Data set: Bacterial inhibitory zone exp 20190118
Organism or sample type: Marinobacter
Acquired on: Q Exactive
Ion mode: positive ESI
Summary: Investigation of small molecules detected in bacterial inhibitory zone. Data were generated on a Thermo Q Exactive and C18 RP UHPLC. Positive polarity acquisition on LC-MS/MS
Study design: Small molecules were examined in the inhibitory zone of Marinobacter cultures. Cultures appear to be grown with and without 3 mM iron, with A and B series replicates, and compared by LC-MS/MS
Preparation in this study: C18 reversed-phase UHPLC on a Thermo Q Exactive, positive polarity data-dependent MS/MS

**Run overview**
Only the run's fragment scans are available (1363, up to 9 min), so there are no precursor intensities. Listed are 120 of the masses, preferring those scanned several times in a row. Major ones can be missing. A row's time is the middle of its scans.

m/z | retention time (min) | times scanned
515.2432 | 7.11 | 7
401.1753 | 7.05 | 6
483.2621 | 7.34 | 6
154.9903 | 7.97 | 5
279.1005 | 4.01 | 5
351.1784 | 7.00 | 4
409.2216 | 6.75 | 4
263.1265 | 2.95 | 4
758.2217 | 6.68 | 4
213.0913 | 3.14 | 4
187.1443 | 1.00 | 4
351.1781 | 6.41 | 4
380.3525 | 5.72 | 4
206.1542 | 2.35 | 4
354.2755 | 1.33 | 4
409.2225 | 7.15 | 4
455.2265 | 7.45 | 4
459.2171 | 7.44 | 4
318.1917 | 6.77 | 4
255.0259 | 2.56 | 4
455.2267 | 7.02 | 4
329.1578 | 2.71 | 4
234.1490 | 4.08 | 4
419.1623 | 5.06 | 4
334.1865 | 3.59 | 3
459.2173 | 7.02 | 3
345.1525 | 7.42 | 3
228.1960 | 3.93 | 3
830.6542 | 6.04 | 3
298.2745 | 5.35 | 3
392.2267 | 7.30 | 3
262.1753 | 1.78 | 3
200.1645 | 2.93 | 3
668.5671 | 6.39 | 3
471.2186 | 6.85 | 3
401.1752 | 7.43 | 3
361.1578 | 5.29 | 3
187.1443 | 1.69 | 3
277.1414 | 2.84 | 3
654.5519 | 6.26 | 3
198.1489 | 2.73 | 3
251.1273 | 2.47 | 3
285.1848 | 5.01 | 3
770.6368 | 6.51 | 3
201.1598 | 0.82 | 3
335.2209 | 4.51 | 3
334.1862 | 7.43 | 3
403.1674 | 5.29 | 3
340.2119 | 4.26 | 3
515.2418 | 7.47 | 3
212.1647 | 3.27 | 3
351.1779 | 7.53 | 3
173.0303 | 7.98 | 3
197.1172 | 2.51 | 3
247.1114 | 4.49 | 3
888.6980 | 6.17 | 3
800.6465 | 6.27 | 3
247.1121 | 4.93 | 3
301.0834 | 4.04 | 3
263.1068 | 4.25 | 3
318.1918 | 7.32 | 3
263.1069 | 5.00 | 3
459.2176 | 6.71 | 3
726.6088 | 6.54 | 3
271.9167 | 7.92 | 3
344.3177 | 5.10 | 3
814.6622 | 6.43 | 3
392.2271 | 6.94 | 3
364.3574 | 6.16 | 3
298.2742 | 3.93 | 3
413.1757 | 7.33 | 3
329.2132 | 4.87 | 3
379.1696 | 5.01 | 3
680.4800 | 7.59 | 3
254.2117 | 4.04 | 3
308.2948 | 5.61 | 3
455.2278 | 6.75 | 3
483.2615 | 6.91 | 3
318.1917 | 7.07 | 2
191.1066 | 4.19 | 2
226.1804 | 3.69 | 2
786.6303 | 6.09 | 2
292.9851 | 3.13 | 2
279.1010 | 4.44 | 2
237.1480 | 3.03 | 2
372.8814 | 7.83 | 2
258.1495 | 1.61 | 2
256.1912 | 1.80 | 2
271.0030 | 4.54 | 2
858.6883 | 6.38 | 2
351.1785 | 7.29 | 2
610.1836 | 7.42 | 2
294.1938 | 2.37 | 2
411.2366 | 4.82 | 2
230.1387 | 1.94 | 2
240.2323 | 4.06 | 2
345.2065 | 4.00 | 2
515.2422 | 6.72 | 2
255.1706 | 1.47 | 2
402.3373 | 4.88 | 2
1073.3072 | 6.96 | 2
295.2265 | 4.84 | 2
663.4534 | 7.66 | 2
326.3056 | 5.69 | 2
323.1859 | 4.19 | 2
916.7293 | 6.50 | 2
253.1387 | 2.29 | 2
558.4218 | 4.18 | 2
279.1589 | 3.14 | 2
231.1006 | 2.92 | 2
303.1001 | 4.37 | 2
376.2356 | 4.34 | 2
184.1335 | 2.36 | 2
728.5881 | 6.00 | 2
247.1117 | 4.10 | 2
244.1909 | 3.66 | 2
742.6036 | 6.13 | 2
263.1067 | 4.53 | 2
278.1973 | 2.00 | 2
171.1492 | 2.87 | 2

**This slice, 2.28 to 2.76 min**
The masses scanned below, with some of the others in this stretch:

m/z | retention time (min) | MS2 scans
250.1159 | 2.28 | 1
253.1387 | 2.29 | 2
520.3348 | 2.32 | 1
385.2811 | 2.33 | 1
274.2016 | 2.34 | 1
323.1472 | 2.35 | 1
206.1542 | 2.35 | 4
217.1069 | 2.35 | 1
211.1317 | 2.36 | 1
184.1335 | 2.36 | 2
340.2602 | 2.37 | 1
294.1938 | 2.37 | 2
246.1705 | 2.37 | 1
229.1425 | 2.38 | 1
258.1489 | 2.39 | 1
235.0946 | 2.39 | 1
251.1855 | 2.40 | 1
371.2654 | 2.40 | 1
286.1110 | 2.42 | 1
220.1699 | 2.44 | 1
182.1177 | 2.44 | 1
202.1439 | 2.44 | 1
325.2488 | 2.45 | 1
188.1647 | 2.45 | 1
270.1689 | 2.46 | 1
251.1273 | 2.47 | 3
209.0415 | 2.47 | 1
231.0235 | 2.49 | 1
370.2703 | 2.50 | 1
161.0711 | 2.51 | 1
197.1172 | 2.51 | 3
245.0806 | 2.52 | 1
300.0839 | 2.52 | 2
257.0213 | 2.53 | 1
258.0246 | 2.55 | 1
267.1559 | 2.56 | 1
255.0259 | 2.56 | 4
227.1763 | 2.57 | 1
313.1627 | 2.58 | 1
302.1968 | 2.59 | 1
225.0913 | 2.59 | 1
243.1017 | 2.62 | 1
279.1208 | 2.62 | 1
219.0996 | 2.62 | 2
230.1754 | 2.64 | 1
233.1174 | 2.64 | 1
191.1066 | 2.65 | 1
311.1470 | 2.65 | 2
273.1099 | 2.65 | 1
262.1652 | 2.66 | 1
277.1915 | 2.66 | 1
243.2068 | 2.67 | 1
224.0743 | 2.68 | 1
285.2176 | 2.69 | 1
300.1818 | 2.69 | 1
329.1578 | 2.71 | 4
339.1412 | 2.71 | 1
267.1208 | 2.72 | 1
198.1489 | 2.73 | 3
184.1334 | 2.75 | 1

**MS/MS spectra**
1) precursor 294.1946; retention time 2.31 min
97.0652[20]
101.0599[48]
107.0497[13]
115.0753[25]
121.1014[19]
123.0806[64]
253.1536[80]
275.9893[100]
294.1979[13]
Small ions: 121.1014 C9H13+, 101.0599 C5H9O2+.

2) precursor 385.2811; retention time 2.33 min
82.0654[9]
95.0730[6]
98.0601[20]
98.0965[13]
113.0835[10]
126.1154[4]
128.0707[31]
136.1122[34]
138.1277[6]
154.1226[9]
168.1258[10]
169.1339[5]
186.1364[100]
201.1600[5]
Tentative formulas, best first: C19H37N4O4+, score 0.28. Small ions: 138.1277 C9H16N+, 136.1122 C9H14N+, 128.0707 C6H10NO2+, 98.0965 C6H12N+, 82.0654 C5H8N+.

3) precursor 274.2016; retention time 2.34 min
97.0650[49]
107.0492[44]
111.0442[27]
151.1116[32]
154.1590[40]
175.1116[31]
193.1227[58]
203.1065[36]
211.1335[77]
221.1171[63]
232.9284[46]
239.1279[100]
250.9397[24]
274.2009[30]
Ion formula C14H28NO4+; adduct and structure open. This scan alone may not settle the call.
Peak assignments:
97.0650 C6H9O+
107.0492 C7H7O+
111.0442 C6H7O2+
154.1590 C10H20N+
175.1116 C12H15O+
193.1227 C12H17O2+
211.1335 C12H19O3+
274.2009 C14H28NO4+ (precursor)

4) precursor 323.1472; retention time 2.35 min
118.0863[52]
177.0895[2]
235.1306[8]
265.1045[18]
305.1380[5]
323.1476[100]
Ion formula C15H24NaO6+; adduct and structure open. This scan alone may not settle the call.

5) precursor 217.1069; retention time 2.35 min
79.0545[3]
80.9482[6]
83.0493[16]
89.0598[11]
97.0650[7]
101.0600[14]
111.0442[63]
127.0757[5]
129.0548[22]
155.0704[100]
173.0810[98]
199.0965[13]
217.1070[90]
[M+H]+ of C10H16O5; best candidate, uncertain: Lactone G (AA-DEG), O=C1CCCCC(=O)OCCOCCO1.
Peak assignments:
83.0493 C5H7O+
89.0598 C4H9O2+
97.0650 C6H9O+
101.0600 C5H9O2+
111.0442 C6H7O2+
127.0757 C7H11O2+
129.0548 C6H9O3+
155.0704 C8H11O3+
173.0810 C8H13O4+
199.0965 C10H15O4+
217.1070 C10H17O5+ (precursor)
Candidates for C10H16O5 [M+H]+, with the chance of each:
Lactone G (AA-DEG), O=C1CCCCC(=O)OCCOCCO1 0.62
not listed 0.38

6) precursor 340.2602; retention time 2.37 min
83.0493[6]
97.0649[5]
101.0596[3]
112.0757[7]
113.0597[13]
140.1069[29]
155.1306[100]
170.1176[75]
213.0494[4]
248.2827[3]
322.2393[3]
Best ion formula, uncertain: C18H34N3O3+.
Peak assignments:
83.0493 C5H7O+
97.0649 C6H9O+
112.0757 C6H10NO+
113.0597 C6H9O2+
140.1069 C8H14NO+
170.1176 C9H16NO2+

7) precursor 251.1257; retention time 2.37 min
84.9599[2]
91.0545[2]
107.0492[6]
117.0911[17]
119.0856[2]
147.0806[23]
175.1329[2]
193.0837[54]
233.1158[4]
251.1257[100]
Likely formula C12H20O4 ([M+Na]+, ion C12H20NaO4+). This scan alone may not settle the call.
Peak assignments:
107.0492 C7H7O+
117.0911 C6H13O2+
119.0856 C9H11+
147.0806 C10H11O+
193.0837 C9H14NaO3+
233.1158 C12H18NaO3+
251.1257 C12H20NaO4+ (precursor)

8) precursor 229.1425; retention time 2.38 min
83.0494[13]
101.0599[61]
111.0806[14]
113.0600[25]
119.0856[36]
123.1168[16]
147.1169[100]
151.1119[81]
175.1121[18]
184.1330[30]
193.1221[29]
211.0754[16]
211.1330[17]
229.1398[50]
Neutral losses: H2O to 211.1330, 2 H2O to 193.1221, 3 H2O to 175.1121. Small ions: 151.1119 C10H15O+, 123.1168 C9H15+, 113.0600 C6H9O2+, 111.0806 C7H11O+, 101.0599 C5H9O2+, 83.0494 C5H7O+.

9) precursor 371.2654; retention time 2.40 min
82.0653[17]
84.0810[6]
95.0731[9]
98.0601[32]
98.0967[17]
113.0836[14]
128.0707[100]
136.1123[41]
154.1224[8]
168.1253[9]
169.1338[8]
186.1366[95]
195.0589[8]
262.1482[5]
Possibly a dimer of the ion at 186.1366. Tentative formulas, best first: C18H35N4O4+, score 0.23. Small ions: 169.1338 C9H17N2O+, 136.1123 C9H14N+, 98.0967 C6H12N+, 84.0810 C5H10N+, 82.0653 C5H8N+.

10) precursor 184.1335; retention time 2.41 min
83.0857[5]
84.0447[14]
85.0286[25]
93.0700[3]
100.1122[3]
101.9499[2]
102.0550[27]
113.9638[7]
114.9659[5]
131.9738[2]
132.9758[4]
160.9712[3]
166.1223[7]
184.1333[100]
Likely formula C10H17NO2 ([M+H]+, ion C10H18NO2+).
Peak assignments:
83.0857 C6H11+
84.0447 C4H6NO+
85.0286 C4H5O2+
93.0700 C7H9+
100.1122 C6H14N+
102.0550 C4H8NO2+
166.1223 C10H16NO+
184.1333 C10H18NO2+ (precursor)

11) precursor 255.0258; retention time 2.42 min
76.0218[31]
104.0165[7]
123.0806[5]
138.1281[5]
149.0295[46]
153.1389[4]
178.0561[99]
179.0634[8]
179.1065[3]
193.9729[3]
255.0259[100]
Best ion formula, uncertain: C10H11N2O2S2+.
Peak assignments:
76.0218 C2H6NS+
104.0165 C3H6NOS+
123.0806 C8H11O+
149.0295 C8H7NS+•
178.0561 C9H10N2S+•
179.0634 C9H11N2S+
255.0259 C10H11N2O2S2+ (precursor)

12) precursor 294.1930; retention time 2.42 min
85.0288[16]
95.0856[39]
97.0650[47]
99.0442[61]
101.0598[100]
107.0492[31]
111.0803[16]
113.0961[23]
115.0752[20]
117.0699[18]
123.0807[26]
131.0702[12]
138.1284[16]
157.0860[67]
Small ions: 138.1284 C9H16N+, 117.0699 C9H9+, 95.0856 C7H11+, 85.0288 C4H5O2+.

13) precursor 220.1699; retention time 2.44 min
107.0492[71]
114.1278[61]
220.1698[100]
[M+H]+ of C14H21NO; best candidate, uncertain: 2-[[cyclohexyl(methyl)amino]methyl]phenol, CN(Cc1ccccc1O)C1CCCCC1. Class: Benzene and substituted derivatives.
Peak assignments:
107.0492 C7H7O+
114.1278 C7H16N+
220.1698 C14H22NO+ (precursor)
Candidates for C14H21NO [M+H]+, with the chance of each:
2-[[cyclohexyl(methyl)amino]methyl]phenol, CN(Cc1ccccc1O)C1CCCCC1 0.60
not listed 0.40

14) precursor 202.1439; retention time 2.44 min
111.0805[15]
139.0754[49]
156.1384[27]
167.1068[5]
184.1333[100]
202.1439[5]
Likely formula C10H19NO3 ([M+H]+, ion C10H20NO3+). Class: Fatty Acyls.
Peak assignments:
111.0805 C7H11O+
139.0754 C8H11O2+
156.1384 C9H18NO+
167.1068 C10H15O2+
184.1333 C10H18NO2+
202.1439 C10H20NO3+ (precursor)
Candidates for C10H19NO3 [M+H]+, with the chance of each:
8-(dimethylamino)-8-oxooctanoic acid, CN(C)C(=O)CCCCCCC(=O)O (in silico) 0.19
not listed 0.81

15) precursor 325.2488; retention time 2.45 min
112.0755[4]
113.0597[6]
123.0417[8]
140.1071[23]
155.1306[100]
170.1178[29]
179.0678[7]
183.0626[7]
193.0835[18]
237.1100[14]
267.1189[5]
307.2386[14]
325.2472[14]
Best ion formula, uncertain: C18H33N2O3+.
Peak assignments:
113.0597 C6H9O2+
140.1071 C8H14NO+
170.1178 C9H16NO2+
307.2386 C18H31N2O2+
325.2472 C18H33N2O3+ (precursor)

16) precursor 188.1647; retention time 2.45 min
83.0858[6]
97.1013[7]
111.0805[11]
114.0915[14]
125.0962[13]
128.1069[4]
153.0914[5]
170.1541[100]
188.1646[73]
Likely formula C10H21NO2 ([M+H]+, ion C10H22NO2+).
Peak assignments:
83.0858 C6H11+
97.1013 C7H13+
111.0805 C7H11O+
114.0915 C6H12NO+
125.0962 C8H13O+
170.1541 C10H20NO+
188.1646 C10H22NO2+ (precursor)

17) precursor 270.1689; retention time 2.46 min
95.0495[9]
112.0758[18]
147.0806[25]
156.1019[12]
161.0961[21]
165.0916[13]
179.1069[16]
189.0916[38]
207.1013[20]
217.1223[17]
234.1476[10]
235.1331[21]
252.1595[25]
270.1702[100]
Best ion formula, uncertain: C14H24NO4+.
Peak assignments:
95.0495 C6H7O+
112.0758 C6H10NO+
147.0806 C10H11O+
156.1019 C8H14NO2+
161.0961 C11H13O+
165.0916 C10H13O2+
179.1069 C11H15O2+
189.0916 C12H13O2+
207.1013 C12H15O3+
217.1223 C14H17O2+
235.1331 C14H19O3+
252.1595 C14H22NO3+
270.1702 C14H24NO4+ (precursor)

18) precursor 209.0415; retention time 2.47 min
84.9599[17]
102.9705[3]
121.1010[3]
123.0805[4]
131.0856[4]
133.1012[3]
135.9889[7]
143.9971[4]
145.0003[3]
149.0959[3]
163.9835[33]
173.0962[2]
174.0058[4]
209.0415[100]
Neutral losses: C2H7N to 163.9835.

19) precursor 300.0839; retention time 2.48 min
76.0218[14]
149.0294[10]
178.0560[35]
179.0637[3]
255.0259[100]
Likely formula C12H17N3O2S2 ([M+H]+, ion C12H18N3O2S2+).
Peak assignments:
76.0218 C2H6NS+
149.0294 C8H7NS+•
178.0560 C9H10N2S+•
255.0259 C10H11N2O2S2+

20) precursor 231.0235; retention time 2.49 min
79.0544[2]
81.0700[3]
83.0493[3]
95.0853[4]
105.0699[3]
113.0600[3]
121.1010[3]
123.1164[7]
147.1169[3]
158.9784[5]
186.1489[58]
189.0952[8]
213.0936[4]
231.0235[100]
No annotation.

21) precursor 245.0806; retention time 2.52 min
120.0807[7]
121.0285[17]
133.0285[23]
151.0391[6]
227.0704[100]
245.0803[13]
Likely formula C14H12O4 ([M+H]+, ion C14H13O4+). Class: Benzene and substituted derivatives.
Peak assignments:
121.0285 C7H5O2+
133.0285 C8H5O2+
151.0391 C8H7O3+
227.0704 C14H11O3+
245.0803 C14H13O4+ (precursor)

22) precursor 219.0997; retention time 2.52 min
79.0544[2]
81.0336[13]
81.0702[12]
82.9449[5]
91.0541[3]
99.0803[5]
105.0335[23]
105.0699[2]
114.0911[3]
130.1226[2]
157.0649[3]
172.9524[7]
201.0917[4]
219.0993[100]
[M+Na]+ of C11H16O3, probably Loliolide, CC1(C)CC(O)CC2(C)OC(=O)C=C12. Class: Benzofurans. Another ion of the same compound would help confirm this.
Peak assignments:
79.0544 C6H7+
81.0336 C5H5O+
81.0702 C6H9+
91.0541 C7H7+
99.0803 C6H11O+
105.0335 C7H5O+
105.0699 C8H9+
219.0993 C11H16NaO3+ (precursor)

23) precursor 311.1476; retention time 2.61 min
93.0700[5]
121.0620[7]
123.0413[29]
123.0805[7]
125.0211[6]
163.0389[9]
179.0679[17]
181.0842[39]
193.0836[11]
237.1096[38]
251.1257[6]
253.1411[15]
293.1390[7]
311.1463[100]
Likely formula C14H24O6 ([M+Na]+, ion C14H24NaO6+).
Peak assignments:
93.0700 C7H9+
121.0620 C6H10NaO+
123.0413 C5H8NaO2+
123.0805 C8H11O+
125.0211 C4H6NaO3+
163.0389 C9H7O3+
179.0679 C8H12NaO3+
181.0842 C8H14NaO3+
193.0836 C9H14NaO3+
237.1096 C11H18NaO4+
251.1257 C12H20NaO4+
253.1411 C12H22NaO4+
311.1463 C14H24NaO6+ (precursor)

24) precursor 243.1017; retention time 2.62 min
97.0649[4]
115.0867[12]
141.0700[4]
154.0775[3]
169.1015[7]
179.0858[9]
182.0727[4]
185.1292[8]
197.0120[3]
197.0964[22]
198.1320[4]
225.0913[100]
Likely formula C15H14O3 ([M+H]+, ion C15H15O3+).
Peak assignments:
97.0649 C6H9O+
169.1015 C13H13+
179.0858 C14H11+
197.0964 C14H13O+
225.0913 C15H13O2+

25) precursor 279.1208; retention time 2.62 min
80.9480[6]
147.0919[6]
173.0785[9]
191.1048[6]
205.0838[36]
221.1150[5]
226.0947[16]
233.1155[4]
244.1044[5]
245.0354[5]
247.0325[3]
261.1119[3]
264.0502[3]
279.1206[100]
Likely formula C13H20O5 ([M+Na]+, ion C13H20NaO5+). Another ion of the same compound would help confirm this.
Peak assignments:
173.0785 C6H14NaO4+
191.1048 C10H16NaO2+
205.0838 C10H14NaO3+
221.1150 C11H18NaO3+
233.1155 C12H18NaO3+
279.1206 C13H20NaO5+ (precursor)

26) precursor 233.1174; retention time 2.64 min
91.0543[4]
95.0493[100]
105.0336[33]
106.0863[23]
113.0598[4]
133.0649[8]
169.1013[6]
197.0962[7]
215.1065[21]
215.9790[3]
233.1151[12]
Ion formula C14H17O3+; adduct and structure open. Class: Organooxygen compounds.
Peak assignments:
95.0493 C6H7O+
105.0336 C7H5O+
113.0598 C6H9O2+
133.0649 C9H9O+
169.1013 C13H13+
197.0962 C14H13O+
215.1065 C14H15O2+
233.1151 C14H17O3+ (precursor)

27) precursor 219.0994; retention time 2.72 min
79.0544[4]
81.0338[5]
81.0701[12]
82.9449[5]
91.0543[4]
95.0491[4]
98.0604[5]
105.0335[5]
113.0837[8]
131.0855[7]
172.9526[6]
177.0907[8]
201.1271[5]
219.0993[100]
[M+Na]+ of C11H16O3; best candidate, uncertain: Loliolide, CC1(C)CC(O)CC2(C)OC(=O)C=C12. Another ion of the same compound would help confirm this.
Peak assignments:
79.0544 C6H7+
81.0338 C5H5O+
81.0701 C6H9+
91.0543 C7H7+
95.0491 C6H7O+
105.0335 C7H5O+
131.0855 C10H11+
177.0907 C11H13O2+
219.0993 C11H16NaO3+ (precursor)

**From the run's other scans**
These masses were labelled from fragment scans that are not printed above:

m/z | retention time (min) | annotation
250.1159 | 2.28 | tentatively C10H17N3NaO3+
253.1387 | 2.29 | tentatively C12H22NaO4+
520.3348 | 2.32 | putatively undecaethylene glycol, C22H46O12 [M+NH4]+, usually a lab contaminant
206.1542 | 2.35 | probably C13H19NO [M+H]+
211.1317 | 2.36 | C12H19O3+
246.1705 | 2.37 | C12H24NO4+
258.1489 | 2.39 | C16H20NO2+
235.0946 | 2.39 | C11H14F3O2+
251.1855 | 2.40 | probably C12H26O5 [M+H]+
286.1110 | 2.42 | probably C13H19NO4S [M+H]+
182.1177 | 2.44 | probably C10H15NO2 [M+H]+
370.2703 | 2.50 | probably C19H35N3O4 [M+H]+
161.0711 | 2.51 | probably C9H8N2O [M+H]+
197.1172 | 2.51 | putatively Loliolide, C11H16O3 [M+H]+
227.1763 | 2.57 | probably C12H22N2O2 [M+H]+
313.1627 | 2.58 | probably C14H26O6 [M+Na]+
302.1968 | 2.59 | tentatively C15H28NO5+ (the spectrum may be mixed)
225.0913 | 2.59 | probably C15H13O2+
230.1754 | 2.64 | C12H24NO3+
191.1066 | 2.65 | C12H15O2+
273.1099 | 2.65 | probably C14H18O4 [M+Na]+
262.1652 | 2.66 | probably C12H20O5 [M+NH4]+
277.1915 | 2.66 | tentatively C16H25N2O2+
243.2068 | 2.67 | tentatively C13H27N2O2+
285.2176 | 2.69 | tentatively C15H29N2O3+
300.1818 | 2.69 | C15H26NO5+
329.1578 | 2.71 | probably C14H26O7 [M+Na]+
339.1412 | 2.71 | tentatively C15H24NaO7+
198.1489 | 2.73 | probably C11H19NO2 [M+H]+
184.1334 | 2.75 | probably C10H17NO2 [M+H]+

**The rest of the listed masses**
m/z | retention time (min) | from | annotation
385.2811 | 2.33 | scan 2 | unassigned
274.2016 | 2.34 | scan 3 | probably C14H28NO4+
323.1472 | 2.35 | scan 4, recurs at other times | probably C15H24NaO6+ (perhaps background, or a peak's tail)
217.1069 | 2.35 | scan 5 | tentatively Lactone G (AA-DEG), C10H16O5 [M+H]+, usually a lab contaminant
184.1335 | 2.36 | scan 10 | probably C10H17NO2 [M+H]+
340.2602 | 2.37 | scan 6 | tentatively C18H34N3O3+
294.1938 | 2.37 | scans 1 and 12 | unassigned
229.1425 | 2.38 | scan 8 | unassigned
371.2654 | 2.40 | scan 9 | unassigned
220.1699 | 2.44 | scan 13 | tentatively 2-[[cyclohexyl(methyl)amino]methyl]phenol, C14H21NO [M+H]+
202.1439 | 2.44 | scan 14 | probably C10H19NO3 [M+H]+
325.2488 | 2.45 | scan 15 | tentatively C18H33N2O3+
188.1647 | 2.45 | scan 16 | probably C10H21NO2 [M+H]+
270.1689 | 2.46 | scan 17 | tentatively C14H24NO4+
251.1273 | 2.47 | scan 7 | probably C12H20O4 [M+Na]+
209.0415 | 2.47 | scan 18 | unassigned
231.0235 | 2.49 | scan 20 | unassigned
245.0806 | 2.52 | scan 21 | probably C14H12O4 [M+H]+
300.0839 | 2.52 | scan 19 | probably C12H17N3O2S2 [M+H]+
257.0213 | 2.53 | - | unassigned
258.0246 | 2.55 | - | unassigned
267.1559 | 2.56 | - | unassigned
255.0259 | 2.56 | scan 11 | tentatively C10H11N2O2S2+
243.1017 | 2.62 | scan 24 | probably C15H14O3 [M+H]+
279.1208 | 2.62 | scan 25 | probably C13H20O5 [M+Na]+
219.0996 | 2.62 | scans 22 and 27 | likely Loliolide, C11H16O3 [M+Na]+
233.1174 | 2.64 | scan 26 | C14H17O3+
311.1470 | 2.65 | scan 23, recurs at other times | probably C14H24O6 [M+Na]+ (perhaps background, or a peak's tail)
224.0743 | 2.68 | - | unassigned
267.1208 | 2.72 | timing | probably [M+Na]+ of the molecule that gives 262.1652 (C12H20O5)

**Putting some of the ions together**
- At 2.66 min, 2 masses probably come from one molecule, C12H20O5: 262.1652 [M+NH4]+ and 267.1208 [M+Na]+.